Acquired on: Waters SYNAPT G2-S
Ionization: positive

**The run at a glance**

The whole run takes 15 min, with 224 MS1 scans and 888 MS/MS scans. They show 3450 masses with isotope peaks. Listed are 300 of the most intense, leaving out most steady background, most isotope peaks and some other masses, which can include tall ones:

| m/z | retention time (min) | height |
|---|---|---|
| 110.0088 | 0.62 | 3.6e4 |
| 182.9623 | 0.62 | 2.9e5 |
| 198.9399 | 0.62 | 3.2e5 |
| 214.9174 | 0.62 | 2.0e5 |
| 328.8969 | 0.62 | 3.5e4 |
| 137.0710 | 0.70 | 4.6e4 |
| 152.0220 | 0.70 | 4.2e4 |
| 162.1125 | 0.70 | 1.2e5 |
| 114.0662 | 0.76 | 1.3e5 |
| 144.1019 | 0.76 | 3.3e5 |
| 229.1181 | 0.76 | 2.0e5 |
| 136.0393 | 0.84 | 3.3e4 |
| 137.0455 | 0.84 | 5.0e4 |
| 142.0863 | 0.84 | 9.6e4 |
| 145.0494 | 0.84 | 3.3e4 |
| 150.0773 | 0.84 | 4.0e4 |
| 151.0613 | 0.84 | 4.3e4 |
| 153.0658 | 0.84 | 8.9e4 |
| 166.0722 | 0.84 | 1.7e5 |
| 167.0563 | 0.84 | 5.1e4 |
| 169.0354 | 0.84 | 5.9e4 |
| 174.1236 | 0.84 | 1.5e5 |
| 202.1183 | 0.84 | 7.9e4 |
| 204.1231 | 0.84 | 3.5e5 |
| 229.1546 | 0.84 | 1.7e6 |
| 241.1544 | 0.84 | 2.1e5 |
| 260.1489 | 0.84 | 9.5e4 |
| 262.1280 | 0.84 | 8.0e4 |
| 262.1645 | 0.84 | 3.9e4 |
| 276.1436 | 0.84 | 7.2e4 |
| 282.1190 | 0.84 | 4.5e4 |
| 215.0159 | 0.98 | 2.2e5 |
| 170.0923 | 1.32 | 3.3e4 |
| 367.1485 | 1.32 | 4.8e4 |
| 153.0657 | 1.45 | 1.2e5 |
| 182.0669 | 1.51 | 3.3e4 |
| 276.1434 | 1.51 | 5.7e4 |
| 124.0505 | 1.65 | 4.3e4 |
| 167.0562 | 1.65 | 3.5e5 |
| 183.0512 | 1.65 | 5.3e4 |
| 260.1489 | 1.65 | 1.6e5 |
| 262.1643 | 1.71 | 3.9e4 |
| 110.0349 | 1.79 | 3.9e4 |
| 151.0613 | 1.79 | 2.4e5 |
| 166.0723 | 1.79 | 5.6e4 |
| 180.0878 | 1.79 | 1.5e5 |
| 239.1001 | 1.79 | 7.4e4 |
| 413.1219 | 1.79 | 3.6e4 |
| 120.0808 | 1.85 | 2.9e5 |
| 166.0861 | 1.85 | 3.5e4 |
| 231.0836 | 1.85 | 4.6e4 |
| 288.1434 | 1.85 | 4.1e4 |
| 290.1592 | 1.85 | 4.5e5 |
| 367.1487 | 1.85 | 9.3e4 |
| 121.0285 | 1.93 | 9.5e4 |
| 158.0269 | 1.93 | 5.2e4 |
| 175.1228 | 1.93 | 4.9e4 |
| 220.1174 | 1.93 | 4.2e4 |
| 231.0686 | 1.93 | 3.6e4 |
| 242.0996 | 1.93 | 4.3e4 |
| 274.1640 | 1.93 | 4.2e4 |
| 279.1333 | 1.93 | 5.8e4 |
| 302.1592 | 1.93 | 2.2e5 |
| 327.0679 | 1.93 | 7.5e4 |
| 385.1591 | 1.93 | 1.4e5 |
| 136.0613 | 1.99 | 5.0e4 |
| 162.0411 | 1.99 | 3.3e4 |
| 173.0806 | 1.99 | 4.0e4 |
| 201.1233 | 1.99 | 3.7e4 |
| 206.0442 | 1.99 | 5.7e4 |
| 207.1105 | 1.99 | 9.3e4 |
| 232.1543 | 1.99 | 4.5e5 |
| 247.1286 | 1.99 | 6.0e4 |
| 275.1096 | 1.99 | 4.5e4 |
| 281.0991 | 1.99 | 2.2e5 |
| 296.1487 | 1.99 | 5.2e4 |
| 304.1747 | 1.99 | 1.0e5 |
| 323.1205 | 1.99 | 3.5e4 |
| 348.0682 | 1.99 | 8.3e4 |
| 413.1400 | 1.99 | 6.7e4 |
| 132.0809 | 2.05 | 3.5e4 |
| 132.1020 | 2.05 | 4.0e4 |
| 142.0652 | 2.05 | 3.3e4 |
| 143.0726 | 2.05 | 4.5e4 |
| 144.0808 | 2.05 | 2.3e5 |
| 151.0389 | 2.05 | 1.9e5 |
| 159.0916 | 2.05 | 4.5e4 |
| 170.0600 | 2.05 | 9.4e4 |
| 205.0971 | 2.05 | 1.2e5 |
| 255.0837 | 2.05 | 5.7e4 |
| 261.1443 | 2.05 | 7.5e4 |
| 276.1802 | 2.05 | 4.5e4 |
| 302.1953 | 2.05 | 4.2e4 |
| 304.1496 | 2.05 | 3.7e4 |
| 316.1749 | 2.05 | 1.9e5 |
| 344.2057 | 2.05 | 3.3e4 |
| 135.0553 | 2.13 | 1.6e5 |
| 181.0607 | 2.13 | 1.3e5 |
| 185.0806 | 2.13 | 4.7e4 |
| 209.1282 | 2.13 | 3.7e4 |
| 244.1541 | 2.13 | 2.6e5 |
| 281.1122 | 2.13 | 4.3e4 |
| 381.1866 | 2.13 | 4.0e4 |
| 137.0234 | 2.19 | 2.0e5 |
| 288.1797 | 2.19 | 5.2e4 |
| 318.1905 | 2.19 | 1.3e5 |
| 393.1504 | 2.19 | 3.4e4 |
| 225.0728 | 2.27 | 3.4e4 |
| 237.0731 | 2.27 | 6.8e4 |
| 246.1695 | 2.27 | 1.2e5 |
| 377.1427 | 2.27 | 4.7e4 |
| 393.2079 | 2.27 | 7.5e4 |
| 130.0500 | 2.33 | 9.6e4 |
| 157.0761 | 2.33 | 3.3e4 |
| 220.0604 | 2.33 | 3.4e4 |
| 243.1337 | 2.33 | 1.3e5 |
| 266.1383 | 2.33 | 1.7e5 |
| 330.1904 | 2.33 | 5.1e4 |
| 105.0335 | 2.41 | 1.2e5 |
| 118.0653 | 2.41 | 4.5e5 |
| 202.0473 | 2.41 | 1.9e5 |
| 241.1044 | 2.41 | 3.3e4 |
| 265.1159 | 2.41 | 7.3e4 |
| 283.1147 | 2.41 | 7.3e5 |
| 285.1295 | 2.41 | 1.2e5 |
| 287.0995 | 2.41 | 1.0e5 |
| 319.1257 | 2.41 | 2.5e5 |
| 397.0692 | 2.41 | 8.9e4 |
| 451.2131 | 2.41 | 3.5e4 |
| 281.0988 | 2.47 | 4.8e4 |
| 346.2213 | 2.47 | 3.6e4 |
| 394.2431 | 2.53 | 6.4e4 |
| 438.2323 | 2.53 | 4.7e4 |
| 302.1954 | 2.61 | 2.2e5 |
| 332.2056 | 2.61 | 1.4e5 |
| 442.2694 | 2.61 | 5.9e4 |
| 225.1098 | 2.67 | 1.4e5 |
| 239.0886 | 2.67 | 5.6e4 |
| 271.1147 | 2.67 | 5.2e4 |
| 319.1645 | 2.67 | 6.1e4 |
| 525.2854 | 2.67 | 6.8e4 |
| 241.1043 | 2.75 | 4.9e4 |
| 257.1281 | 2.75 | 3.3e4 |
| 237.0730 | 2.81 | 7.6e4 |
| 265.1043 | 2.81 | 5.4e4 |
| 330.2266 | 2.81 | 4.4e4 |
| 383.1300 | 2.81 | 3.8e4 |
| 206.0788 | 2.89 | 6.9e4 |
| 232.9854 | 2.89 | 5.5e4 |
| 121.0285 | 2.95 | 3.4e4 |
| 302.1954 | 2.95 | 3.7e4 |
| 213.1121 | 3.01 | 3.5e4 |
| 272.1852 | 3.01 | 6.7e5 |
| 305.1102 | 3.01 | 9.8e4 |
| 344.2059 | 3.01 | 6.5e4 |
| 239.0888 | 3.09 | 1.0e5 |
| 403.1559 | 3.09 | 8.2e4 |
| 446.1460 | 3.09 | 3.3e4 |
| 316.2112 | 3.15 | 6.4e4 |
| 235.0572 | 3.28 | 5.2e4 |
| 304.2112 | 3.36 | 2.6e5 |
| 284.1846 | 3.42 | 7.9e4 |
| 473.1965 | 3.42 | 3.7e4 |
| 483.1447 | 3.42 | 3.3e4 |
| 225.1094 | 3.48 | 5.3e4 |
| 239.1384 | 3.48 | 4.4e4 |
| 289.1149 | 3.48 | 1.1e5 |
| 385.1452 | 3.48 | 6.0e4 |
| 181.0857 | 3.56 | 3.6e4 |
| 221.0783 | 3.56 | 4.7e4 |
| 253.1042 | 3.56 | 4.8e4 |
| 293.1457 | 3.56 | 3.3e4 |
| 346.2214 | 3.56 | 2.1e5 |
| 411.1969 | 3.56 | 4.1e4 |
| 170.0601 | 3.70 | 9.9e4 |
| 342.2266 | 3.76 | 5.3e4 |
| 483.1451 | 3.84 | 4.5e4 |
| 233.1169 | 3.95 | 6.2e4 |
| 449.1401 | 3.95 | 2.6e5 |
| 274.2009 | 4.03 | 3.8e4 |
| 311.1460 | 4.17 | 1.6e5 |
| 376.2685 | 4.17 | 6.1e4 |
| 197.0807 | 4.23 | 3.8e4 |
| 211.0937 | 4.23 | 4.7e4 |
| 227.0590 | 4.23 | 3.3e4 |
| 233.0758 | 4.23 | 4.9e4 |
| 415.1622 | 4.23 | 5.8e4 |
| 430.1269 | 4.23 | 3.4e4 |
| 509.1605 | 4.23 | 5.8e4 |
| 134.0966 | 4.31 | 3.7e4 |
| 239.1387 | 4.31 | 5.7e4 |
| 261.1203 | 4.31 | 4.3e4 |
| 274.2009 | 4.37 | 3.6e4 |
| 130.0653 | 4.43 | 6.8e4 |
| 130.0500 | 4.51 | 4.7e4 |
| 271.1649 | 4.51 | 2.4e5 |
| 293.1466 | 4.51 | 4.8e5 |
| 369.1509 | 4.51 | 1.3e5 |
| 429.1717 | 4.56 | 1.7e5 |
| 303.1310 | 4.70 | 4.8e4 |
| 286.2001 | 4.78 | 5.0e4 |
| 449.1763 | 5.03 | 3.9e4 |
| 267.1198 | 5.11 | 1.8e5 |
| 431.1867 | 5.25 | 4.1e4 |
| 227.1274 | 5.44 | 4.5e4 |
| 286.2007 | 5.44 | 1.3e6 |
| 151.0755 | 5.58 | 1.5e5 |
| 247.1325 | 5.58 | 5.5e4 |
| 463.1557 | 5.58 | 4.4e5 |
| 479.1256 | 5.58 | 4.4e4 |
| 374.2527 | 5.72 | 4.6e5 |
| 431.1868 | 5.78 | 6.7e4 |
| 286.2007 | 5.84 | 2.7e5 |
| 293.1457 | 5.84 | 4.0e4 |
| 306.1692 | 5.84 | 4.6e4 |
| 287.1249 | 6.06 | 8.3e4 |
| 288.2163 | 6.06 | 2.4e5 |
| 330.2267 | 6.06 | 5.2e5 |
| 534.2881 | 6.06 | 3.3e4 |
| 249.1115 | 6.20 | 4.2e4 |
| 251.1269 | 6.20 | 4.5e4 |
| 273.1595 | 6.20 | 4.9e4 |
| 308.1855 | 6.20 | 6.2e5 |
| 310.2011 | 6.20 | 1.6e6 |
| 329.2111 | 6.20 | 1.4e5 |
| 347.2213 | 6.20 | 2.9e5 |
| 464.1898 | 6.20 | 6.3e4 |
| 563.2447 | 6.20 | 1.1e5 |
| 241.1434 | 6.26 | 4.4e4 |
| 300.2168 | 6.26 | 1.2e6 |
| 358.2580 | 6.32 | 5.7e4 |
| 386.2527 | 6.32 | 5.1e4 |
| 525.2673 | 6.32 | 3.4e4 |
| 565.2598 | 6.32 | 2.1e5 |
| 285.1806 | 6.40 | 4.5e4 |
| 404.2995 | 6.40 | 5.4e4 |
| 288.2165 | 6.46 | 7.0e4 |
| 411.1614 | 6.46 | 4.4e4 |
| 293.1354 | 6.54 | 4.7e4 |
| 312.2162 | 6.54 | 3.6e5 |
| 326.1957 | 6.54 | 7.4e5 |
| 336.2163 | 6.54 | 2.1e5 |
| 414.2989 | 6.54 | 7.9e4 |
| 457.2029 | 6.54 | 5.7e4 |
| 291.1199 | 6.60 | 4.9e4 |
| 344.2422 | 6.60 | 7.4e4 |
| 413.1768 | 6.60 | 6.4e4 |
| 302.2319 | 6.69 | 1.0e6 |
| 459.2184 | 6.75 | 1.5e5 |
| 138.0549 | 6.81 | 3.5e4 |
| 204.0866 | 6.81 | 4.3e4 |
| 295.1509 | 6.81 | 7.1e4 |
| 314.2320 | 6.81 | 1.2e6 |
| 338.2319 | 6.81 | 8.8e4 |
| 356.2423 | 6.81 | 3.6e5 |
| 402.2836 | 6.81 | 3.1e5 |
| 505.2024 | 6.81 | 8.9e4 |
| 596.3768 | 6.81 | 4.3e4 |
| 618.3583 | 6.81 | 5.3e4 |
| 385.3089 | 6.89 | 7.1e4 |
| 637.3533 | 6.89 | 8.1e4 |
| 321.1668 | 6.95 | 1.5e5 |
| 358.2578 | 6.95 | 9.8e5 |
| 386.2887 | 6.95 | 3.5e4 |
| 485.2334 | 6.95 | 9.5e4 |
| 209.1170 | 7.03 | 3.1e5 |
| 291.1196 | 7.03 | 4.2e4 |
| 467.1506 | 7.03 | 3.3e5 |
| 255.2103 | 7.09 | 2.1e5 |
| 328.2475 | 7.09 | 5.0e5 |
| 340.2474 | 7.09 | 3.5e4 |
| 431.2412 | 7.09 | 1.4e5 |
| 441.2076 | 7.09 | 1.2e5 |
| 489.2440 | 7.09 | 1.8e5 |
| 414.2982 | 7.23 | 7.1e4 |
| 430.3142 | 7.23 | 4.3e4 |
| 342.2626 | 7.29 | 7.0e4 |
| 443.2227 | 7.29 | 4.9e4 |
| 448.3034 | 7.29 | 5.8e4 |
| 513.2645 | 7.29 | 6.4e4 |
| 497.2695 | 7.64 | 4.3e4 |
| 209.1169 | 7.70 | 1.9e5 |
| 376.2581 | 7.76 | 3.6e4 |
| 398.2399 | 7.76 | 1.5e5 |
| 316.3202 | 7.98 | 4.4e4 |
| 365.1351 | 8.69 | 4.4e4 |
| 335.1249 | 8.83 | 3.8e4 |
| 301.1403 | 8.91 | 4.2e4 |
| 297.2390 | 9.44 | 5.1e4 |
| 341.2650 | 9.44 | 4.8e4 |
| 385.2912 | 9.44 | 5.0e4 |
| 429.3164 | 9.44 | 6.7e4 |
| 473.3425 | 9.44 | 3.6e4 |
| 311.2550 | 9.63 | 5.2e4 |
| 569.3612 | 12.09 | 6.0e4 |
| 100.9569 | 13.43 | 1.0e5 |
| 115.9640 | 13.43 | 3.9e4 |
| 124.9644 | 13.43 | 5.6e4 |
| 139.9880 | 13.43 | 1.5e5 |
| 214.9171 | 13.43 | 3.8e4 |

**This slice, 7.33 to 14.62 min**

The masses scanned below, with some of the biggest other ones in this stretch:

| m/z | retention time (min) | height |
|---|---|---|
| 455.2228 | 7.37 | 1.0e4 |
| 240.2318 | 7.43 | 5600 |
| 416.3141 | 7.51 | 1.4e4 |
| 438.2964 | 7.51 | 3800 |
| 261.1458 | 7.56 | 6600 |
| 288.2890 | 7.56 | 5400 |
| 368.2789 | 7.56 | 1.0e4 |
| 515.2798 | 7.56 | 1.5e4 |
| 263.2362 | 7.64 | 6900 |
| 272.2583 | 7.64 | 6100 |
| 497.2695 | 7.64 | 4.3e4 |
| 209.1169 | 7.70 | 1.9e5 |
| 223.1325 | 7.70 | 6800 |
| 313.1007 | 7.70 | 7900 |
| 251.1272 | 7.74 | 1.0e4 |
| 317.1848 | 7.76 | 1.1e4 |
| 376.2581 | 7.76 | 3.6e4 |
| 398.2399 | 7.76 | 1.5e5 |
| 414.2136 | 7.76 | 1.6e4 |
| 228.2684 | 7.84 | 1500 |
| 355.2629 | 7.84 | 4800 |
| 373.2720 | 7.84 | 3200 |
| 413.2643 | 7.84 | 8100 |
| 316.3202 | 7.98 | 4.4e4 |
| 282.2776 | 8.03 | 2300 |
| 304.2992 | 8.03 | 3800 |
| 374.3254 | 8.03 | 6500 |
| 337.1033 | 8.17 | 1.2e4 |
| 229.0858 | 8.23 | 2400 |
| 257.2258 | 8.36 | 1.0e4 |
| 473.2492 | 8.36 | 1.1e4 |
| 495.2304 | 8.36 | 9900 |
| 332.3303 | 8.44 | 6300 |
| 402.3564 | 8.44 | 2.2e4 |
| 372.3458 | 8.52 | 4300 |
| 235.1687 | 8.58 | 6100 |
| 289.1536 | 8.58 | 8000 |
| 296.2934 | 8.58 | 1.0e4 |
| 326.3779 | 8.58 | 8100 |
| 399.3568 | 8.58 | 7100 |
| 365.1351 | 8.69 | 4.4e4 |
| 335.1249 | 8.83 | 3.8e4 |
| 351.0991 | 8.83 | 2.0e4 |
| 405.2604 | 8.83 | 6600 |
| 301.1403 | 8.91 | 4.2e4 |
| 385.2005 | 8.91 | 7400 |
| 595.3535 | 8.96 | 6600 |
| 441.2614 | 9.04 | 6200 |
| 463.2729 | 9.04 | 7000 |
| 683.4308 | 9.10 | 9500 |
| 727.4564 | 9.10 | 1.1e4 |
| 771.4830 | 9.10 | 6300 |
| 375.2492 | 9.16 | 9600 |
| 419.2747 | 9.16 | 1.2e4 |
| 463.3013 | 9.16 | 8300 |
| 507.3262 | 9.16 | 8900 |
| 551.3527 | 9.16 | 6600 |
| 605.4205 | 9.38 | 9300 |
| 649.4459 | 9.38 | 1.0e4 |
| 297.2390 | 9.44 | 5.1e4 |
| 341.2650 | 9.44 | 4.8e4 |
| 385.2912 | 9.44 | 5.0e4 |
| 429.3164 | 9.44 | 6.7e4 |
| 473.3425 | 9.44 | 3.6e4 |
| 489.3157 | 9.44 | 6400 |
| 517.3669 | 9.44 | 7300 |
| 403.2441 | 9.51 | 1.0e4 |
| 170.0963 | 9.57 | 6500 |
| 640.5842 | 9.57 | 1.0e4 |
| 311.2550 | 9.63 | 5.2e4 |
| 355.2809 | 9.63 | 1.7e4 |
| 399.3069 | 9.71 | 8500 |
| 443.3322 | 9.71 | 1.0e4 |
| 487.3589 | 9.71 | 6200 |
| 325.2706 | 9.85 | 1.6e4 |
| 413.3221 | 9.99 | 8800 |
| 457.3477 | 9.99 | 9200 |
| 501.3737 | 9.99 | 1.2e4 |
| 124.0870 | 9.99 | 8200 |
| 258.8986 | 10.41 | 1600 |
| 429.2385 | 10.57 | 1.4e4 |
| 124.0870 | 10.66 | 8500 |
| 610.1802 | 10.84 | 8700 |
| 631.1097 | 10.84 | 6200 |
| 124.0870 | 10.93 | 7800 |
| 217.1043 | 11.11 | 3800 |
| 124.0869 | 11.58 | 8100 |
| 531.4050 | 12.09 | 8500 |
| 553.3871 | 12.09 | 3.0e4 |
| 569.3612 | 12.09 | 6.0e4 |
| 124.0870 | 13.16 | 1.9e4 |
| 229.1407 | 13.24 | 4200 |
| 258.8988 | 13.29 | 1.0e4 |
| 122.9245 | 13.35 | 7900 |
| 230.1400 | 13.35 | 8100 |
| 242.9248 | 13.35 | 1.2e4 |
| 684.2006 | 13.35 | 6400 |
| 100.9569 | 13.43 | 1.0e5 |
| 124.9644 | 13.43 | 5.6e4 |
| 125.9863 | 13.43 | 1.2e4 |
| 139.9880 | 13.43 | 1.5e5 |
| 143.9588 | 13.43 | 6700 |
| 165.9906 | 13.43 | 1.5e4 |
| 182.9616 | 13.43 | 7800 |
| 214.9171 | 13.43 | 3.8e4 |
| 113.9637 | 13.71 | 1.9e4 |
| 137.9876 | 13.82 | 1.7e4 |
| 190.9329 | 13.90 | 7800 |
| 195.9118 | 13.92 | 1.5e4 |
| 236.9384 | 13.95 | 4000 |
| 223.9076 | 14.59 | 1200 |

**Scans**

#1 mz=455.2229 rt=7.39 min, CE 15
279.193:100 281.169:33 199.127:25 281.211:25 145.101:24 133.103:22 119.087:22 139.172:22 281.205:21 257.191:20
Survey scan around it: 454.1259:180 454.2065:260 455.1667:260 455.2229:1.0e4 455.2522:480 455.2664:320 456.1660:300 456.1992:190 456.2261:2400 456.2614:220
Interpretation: Precursor loses C6H8O6 to 279.193. By mass alone: 145.101 C11H13+.

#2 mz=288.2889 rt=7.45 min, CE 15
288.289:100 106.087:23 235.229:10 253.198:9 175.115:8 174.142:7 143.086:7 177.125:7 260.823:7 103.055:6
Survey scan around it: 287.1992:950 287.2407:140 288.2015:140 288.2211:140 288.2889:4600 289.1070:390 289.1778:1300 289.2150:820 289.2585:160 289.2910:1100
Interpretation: Tentative composition C17H38NO2+.

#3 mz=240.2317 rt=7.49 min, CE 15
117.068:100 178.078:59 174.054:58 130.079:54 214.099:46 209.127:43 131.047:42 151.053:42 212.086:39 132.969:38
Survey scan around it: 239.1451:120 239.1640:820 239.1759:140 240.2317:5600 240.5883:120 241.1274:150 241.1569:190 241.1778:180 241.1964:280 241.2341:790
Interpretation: The ion is C15H30NO+. A better scan would help confirm this. Much of the strong signal is not assigned to this ion.

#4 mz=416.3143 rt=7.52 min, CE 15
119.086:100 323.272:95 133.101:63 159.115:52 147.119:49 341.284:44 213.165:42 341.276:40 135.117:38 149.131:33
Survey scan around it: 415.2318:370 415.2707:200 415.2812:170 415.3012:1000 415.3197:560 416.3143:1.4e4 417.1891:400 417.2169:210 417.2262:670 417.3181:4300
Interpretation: Tentatively Glycolithocholic acid, CC(CCC(=O)NCC(=O)O)C1CCC2C3CCC4CC(O)CCC4(C)C3CCC12C or a related isomer (C26H43NO4, [M+H-H2O]+).

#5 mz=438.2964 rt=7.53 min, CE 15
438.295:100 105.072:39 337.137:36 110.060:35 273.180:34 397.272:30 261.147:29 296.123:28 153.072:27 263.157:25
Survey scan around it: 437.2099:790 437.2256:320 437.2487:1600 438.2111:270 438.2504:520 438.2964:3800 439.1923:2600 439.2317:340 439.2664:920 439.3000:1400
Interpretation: Tentative composition C26H41NNaO3+. This ion alone may not settle the call.

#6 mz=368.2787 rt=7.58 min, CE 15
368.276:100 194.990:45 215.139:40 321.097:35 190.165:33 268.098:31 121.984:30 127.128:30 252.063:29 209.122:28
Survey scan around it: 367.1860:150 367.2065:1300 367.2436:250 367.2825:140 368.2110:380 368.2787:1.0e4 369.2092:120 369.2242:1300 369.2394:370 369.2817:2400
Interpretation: Tentative composition C21H38NO4+. A better scan would help confirm this. Much of the strong signal is not assigned to this ion.

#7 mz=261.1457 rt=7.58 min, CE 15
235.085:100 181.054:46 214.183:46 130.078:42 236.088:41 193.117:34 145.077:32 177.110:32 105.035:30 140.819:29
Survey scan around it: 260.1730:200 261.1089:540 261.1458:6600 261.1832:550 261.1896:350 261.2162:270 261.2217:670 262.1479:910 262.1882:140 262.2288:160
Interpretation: No confident match or formula.

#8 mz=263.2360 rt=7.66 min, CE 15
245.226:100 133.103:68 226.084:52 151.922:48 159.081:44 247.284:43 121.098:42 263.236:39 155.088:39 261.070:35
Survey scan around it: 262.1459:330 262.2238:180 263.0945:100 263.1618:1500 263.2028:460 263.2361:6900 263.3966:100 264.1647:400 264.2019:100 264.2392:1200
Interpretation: Tentative composition C18H31O+. Much of the strong signal is not assigned to this ion.

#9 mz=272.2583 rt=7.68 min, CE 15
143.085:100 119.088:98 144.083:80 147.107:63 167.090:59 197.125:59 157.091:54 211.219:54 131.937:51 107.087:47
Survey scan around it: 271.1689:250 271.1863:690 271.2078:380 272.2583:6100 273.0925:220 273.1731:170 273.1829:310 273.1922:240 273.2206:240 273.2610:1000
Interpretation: Tentative composition C16H34NO2+. Much of the strong signal is not assigned to this ion.

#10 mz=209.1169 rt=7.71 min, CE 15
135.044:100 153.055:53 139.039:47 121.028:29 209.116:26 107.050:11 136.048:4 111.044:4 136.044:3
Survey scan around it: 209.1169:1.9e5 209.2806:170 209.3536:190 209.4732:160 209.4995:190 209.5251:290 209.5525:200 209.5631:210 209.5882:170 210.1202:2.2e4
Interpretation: Likely formula C12H16O3 ([M+H]+, ion C12H17O3+). Estimated probability 0.86.
Annotated peaks: 107.050 C7H7O+; 121.028 C7H5O2+; 135.044 C8H7O2+; 139.039 C7H7O3+; 153.055 C8H9O3+; 209.116 precursor

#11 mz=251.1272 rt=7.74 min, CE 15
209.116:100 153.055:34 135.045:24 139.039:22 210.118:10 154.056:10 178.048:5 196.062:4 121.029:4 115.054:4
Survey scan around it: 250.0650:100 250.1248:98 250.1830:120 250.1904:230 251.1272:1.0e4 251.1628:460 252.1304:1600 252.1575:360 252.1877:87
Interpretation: Likely formula C14H18O4 ([M+H]+, ion C14H19O4+). Estimated probability 0.76.
Annotated peaks: 135.045 C8H7O2+; 139.039 C7H7O3+; 153.055 C8H9O3+; 209.116 C12H17O3+

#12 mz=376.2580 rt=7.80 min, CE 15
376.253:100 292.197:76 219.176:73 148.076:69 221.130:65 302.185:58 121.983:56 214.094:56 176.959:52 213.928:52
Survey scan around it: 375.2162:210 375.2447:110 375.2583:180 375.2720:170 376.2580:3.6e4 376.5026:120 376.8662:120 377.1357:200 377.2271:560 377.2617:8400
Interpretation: The ion is C21H34N3O3+. A better scan would help confirm this.

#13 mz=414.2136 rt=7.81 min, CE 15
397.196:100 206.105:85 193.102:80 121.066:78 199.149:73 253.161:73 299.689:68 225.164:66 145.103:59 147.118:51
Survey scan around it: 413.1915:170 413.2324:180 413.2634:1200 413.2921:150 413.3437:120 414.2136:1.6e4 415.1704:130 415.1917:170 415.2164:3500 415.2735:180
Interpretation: Appears at about the same time as scan 12, and together they fit one molecule, C21H33N3O3, as [M+H]+ there and [M+K]+ here. So this ion is probably C21H33KN3O3+.
Annotated peaks: 121.066 C8H9O+; 147.118 C11H15+; 193.102 C15H13+; 199.149 C15H19+; 206.105 C9H17KN3+; 225.164 C17H21+; 253.161 C18H21O+

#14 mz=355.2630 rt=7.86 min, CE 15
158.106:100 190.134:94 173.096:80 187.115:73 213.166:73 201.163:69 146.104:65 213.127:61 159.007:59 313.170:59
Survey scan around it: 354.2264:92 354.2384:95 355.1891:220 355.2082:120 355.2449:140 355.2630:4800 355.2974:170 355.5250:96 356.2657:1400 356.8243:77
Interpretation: Tentative composition C24H35O2+. Much of the strong signal is not assigned to this ion.

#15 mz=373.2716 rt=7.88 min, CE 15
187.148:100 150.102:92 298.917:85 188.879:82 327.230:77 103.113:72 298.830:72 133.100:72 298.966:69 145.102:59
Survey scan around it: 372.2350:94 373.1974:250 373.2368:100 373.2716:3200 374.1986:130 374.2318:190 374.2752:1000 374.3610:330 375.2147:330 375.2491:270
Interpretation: The ion is C24H37O3+. A better scan would help confirm this. Much of the strong signal is not assigned to this ion.

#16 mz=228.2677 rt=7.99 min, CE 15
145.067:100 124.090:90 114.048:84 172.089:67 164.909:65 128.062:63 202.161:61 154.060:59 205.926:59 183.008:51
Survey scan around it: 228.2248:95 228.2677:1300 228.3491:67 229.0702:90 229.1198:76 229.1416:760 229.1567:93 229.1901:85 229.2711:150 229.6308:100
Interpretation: Tentative composition C15H34N+. A better scan would help confirm this. Much of the strong signal is not assigned to this ion.

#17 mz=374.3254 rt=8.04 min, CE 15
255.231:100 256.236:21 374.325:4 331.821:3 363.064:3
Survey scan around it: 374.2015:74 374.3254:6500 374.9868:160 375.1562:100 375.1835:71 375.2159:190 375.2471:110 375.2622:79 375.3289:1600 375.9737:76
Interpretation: Likely bis(2-hydroxyethyl)-methyl-(2-tetradecanoyloxyethyl)azanium, CCCCCCCCCCCCCC(=O)OCC[N+](C)(CCO)CCO or a close isomer (C21H44NO4, [M]+). A better scan would help confirm this. Estimated probability 0.70.
Annotated peaks: 255.231 C16H31O2+; 374.325 precursor

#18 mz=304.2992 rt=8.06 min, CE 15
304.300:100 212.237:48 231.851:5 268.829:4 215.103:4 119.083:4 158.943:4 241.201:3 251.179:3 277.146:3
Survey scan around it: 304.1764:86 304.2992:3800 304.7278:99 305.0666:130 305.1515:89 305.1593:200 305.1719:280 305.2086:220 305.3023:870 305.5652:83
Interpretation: Tentatively Benzododecinium, CCCCCCCCCCCC[N+](C)(C)Cc1ccccc1 or a related isomer (C21H38N, [M]+). Estimated probability 0.65. Likely class: Benzene and substituted derivatives.
Possible structures for C21H38N [M]+ (probability): Benzododecinium, CCCCCCCCCCCC[N+](C)(C)Cc1ccccc1: 0.43; none of these: 0.57
Annotated peaks: 212.237 C14H30N+; 304.300 precursor

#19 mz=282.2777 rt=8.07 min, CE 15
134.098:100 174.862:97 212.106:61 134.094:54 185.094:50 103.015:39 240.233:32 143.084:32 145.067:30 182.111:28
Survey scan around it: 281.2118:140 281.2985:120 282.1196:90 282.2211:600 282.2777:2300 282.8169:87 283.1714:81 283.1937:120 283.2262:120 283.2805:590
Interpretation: Tentative composition C18H36NO+. A better scan would help confirm this. Much of the strong signal is not assigned to this ion.

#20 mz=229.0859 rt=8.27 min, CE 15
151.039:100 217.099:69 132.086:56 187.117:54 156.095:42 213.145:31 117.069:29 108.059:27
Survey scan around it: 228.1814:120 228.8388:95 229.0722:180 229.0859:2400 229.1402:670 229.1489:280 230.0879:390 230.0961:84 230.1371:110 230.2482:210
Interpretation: Tentative composition C14H13O3+. Much of the strong signal is not assigned to this ion. The spectrum may be mixed.

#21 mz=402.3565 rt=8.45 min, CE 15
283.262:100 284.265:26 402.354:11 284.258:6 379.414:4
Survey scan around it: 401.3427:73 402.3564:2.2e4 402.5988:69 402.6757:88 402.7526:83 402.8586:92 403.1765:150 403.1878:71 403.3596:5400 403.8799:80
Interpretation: Tentative composition C23H48NO4+. A better scan would help confirm this. Estimated probability 0.88.
Annotated peaks: 283.262 C18H35O2+; 284.258 C17H34NO2+; 402.354 precursor

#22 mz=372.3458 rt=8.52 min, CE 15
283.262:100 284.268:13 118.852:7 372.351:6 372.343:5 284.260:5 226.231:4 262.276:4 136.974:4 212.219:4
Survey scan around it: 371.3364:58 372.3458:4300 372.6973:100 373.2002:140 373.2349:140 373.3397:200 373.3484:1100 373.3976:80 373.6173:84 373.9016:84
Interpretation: The ion is C22H46NO3+. A better scan would help confirm this. Estimated probability 0.96.
Annotated peaks: 283.262 C18H35O2+; 284.260 C17H34NO2+; 372.343 precursor; 372.351 precursor

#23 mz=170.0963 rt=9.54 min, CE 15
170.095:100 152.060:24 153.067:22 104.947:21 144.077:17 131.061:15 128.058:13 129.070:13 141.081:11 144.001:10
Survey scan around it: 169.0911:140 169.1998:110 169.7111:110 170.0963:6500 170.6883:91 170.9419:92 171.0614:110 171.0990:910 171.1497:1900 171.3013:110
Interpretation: The ion is C12H12N+.

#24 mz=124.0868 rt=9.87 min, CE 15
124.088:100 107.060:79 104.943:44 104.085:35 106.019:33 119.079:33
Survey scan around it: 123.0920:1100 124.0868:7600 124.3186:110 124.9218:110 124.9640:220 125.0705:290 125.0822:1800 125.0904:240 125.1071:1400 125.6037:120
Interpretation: Likely formula C6H9N3 ([M+H]+, ion C6H10N3+).

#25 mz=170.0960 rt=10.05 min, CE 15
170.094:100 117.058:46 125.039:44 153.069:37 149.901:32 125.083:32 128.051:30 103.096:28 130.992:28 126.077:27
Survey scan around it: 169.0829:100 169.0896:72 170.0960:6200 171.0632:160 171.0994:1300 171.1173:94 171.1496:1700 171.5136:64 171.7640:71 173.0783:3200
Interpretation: The ion is C12H12N+. A better scan would help confirm this. Much of the strong signal is not assigned to this ion.

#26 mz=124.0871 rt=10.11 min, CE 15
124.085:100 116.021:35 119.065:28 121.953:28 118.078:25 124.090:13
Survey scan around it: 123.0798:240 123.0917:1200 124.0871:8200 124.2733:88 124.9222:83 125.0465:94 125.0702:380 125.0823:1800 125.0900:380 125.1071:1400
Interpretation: Tentative composition C6H10N3+. A better scan would help confirm this.

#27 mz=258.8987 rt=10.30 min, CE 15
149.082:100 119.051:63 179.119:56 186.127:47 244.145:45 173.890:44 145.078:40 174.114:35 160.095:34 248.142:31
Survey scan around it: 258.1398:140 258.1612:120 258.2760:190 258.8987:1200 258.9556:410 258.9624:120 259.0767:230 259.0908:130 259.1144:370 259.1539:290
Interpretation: Unassigned. The spectrum may be mixed.

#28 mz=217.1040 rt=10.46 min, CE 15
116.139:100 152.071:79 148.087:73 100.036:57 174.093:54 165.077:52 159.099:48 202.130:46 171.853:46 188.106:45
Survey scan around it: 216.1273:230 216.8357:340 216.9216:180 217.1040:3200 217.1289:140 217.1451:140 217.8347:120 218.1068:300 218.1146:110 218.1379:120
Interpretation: Not annotated.

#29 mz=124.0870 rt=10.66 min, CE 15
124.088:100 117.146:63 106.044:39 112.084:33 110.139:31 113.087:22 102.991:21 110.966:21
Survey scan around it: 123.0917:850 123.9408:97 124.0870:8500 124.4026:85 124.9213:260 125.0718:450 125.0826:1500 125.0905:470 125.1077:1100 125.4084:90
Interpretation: Tentative composition C6H10N3+. A better scan would help confirm this. Much of the strong signal is not assigned to this ion.

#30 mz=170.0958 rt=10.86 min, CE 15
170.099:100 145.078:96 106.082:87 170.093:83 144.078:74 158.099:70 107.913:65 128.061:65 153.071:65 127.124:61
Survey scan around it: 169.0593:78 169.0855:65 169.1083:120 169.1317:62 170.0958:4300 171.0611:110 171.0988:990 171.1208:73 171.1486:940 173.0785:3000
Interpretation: Tentative composition C12H12N+. Much of the strong signal is not assigned to this ion.

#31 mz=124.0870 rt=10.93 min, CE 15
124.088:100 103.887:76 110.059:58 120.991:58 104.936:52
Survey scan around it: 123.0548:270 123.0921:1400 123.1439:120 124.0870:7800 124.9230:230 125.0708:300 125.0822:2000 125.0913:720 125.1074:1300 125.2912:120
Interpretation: Tentative composition C6H10N3+. Much of the strong signal is not assigned to this ion.

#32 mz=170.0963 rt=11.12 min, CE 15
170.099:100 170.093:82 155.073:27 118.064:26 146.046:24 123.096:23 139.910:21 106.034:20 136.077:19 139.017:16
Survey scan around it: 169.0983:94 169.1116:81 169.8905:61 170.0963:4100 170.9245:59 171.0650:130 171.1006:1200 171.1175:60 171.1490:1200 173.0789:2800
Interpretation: Tentative composition C12H12N+.

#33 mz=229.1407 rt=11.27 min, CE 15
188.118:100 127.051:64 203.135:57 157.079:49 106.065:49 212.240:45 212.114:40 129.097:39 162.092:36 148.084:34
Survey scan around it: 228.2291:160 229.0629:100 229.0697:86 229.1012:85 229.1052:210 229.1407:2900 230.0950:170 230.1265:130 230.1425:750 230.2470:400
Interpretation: Precursor loses NH3 to 212.114. By mass alone: 106.065 C7H8N+.

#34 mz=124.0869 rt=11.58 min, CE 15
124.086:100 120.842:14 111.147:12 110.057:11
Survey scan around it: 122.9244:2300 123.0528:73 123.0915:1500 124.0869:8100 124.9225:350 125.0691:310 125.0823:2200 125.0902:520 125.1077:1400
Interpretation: Tentative composition C6H10N3+.

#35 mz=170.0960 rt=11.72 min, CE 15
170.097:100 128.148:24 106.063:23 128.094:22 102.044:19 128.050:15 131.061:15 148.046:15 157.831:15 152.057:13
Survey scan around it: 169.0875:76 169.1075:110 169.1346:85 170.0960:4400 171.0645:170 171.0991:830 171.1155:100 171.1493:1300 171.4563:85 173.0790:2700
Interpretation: Tentative composition C12H12N+. A better scan would help confirm this. Much of the strong signal is not assigned to this ion.

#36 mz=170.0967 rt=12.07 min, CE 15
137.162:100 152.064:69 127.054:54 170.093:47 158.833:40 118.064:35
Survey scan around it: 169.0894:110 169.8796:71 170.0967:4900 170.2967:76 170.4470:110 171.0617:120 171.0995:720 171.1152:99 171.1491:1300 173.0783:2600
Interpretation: Tentative composition C12H12N+.

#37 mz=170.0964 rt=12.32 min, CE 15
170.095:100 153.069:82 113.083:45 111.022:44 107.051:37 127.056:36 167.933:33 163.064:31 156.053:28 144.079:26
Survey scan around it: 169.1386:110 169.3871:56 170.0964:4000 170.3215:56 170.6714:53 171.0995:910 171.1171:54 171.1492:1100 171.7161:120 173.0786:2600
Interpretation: The ion is C12H12N+. A better scan would help confirm this.

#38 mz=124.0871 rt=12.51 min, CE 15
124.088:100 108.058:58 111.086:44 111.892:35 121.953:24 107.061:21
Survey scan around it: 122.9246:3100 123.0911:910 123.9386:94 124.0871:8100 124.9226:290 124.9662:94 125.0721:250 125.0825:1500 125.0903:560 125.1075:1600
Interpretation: Tentative composition C6H10N3+.

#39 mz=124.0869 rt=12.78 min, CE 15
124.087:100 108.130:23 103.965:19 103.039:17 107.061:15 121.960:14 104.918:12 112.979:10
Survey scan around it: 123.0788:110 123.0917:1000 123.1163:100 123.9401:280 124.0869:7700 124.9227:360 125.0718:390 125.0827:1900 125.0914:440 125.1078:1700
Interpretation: Tentative composition C6H10N3+.

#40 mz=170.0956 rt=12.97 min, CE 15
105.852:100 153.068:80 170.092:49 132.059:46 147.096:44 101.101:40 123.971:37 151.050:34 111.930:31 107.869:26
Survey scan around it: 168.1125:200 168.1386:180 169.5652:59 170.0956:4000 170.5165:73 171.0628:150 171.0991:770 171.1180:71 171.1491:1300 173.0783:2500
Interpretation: Tentative composition C12H12N+. A better scan would help confirm this. Much of the strong signal is not assigned to this ion.

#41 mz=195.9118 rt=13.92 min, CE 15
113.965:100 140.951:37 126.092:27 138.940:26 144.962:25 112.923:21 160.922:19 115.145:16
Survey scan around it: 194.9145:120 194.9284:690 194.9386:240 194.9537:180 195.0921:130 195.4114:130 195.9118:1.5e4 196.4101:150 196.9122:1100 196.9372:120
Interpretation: Reads as inorganic or metal-containing ion. A better scan would help confirm this. Estimated probability 0.78.

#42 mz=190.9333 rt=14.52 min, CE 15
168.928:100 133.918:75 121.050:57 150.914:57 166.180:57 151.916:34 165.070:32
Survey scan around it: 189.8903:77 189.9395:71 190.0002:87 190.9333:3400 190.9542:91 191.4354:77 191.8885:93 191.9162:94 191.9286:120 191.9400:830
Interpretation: Reads as inorganic or metal-containing ion. A better scan would help confirm this. Estimated probability 0.78.

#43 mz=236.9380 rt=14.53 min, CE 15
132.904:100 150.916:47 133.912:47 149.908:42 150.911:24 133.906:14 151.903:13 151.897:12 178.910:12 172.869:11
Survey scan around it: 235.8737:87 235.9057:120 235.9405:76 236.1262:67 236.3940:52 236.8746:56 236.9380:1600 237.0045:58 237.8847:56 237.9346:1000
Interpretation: Reads as inorganic or metal-containing ion. Estimated probability 0.80.

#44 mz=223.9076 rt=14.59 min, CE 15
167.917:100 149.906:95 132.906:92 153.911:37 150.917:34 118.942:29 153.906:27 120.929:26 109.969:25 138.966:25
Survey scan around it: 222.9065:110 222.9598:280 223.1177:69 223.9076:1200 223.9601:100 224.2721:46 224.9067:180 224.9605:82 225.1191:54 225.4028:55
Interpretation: Reads as inorganic or metal-containing ion. A better scan would help confirm this. Estimated probability 0.78.

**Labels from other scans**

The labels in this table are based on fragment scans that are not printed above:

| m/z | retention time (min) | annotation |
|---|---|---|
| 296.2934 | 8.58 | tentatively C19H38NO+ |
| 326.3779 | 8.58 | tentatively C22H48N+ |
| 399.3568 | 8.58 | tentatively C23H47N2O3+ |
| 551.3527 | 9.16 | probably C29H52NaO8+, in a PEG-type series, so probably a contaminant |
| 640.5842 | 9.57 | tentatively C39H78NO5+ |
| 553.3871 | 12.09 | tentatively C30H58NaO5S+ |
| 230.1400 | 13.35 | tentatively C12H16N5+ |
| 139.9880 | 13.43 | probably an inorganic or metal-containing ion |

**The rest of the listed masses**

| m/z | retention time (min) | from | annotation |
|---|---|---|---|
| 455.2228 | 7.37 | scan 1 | unassigned |
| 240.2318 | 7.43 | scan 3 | probably C15H30NO+ (the spectrum may be mixed) |
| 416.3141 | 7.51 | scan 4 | tentatively Glycolithocholic acid or an isomer, C26H43NO4 [M+H-H2O]+ |
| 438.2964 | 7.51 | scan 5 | tentatively C26H41NNaO3+ |
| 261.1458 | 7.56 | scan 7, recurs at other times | unassigned (perhaps background, or a peak's tail) |
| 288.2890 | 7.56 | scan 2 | tentatively C17H38NO2+ |
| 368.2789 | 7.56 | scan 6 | tentatively C21H38NO4+ (the spectrum may be mixed) |
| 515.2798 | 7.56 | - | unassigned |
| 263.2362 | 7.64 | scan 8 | tentatively C18H31O+ (the spectrum may be mixed) |
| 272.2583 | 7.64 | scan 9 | tentatively C16H34NO2+ (the spectrum may be mixed) |
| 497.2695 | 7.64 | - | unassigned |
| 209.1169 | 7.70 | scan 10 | probably C12H16O3 [M+H]+ |
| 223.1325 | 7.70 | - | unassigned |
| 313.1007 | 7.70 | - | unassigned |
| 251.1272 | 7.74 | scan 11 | probably C14H18O4 [M+H]+ |
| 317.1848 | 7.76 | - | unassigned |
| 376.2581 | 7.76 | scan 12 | probably C21H34N3O3+, which with 398.2399 and 414.2136 fits [M+H]+ of C21H33N3O3 |
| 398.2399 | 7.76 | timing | probably [M+Na]+ of the molecule that gives 376.2581 (C21H33N3O3) |
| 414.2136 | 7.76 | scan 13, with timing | probably [M+K]+ of the molecule that gives 376.2581 (C21H33N3O3) |
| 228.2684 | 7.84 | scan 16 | tentatively C15H34N+ (the spectrum may be mixed) |
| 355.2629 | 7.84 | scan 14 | tentatively C24H35O2+ (the spectrum may be mixed) |
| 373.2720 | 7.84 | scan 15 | probably C24H37O3+ (the spectrum may be mixed) |
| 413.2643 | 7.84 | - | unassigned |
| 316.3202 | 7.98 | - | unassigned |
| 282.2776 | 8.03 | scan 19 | tentatively C18H36NO+ (the spectrum may be mixed) |
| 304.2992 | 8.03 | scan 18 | tentatively Benzododecinium or an isomer, C21H38N [M]+, usually a lab contaminant |
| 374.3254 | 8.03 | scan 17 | likely bis(2-hydroxyethyl)-methyl-(2-tetradecanoyloxyethyl)azanium or an isomer, C21H44NO4 [M]+, usually a lab contaminant |
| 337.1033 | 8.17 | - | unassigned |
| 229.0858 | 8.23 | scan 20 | tentatively C14H13O3+ (the spectrum may be mixed) |
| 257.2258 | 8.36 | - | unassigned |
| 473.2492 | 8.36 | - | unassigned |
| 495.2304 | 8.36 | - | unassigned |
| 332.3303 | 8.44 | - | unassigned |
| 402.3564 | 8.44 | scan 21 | tentatively C23H48NO4+ |
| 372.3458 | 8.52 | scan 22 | probably C22H46NO3+ |
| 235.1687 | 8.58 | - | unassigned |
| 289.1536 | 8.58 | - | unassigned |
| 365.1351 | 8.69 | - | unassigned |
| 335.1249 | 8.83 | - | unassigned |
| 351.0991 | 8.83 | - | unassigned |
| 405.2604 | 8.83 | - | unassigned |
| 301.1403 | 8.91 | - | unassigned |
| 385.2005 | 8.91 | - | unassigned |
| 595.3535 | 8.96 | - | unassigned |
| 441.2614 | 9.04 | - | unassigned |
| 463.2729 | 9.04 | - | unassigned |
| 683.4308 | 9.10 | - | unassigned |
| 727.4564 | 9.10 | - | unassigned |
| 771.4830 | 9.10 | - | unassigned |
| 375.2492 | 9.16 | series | likely an ethoxylated polymer, in a series with steps of C2H4O |
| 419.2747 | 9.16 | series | likely an ethoxylated polymer, in a series with steps of C2H4O |
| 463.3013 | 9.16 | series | likely an ethoxylated polymer, in a series with steps of C2H4O |
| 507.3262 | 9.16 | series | likely an ethoxylated polymer, in a series with steps of C2H4O |
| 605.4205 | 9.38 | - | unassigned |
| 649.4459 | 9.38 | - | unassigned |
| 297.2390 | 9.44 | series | likely an ethoxylated polymer, in a series with steps of C2H4O |
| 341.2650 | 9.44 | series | likely an ethoxylated polymer, in a series with steps of C2H4O |
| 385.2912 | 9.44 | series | likely an ethoxylated polymer, in a series with steps of C2H4O |
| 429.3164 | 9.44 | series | likely an ethoxylated polymer, in a series with steps of C2H4O |
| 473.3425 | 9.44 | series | likely an ethoxylated polymer, in a series with steps of C2H4O |
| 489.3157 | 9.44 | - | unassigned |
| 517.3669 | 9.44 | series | likely an ethoxylated polymer, in a series with steps of C2H4O |
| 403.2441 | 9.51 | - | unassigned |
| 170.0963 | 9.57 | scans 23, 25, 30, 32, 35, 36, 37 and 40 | probably C12H12N+ |
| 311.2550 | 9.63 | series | likely an ethoxylated polymer, in a series with steps of C2H4O |
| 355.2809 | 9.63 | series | likely an ethoxylated polymer, in a series with steps of C2H4O |
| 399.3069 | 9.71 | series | likely an ethoxylated polymer, in a series with steps of C2H4O |
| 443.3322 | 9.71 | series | likely an ethoxylated polymer, in a series with steps of C2H4O |
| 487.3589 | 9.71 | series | likely an ethoxylated polymer, in a series with steps of C2H4O |
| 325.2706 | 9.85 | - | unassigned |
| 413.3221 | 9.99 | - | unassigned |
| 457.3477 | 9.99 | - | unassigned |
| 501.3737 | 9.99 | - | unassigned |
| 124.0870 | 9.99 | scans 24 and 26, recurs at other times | probably C6H9N3 [M+H]+ (perhaps background, or a peak's tail) |
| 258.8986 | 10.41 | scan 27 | unassigned |
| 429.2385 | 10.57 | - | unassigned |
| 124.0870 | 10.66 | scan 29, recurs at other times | tentatively C6H10N3+ (the spectrum may be mixed) (perhaps background, or a peak's tail) |
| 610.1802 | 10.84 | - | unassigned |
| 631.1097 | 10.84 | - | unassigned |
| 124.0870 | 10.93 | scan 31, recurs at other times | tentatively C6H10N3+ (the spectrum may be mixed) (perhaps background, or a peak's tail) |
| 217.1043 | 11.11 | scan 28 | unassigned |
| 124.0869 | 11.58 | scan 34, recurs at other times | tentatively C6H10N3+ (perhaps background, or a peak's tail) |
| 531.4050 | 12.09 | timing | probably [M+H]+ of the molecule that gives 553.3871 (tentatively C30H58O5S) |
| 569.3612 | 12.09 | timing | probably [M+K]+ of the molecule that gives 553.3871 (tentatively C30H58O5S) |
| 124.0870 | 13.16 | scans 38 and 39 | tentatively C6H10N3+ |
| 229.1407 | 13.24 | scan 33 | unassigned |
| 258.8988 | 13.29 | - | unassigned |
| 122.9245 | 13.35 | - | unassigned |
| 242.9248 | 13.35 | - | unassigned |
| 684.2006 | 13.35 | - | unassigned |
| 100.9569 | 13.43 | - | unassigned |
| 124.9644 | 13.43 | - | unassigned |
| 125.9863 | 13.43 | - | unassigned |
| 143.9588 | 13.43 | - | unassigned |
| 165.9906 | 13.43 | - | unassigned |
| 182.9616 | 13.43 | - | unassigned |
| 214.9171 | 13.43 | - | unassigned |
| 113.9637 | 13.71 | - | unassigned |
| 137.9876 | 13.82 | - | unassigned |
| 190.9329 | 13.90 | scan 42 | probably an inorganic or metal-containing ion |
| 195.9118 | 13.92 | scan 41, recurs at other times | probably an inorganic or metal-containing ion (perhaps background, or a peak's tail) |
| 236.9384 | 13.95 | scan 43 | probably an inorganic or metal-containing ion |
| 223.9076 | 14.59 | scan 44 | probably an inorganic or metal-containing ion |

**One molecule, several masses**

- At 7.76 min, 3 masses probably come from one molecule, C21H33N3O3: 376.2581 [M+H]+, 398.2399 [M+Na]+ and 414.2136 [M+K]+.
- At 12.09 min, 3 masses probably come from one molecule, C30H58O5S: 553.3871 [M+Na]+, 531.4050 [M+H]+ and 569.3612 [M+K]+.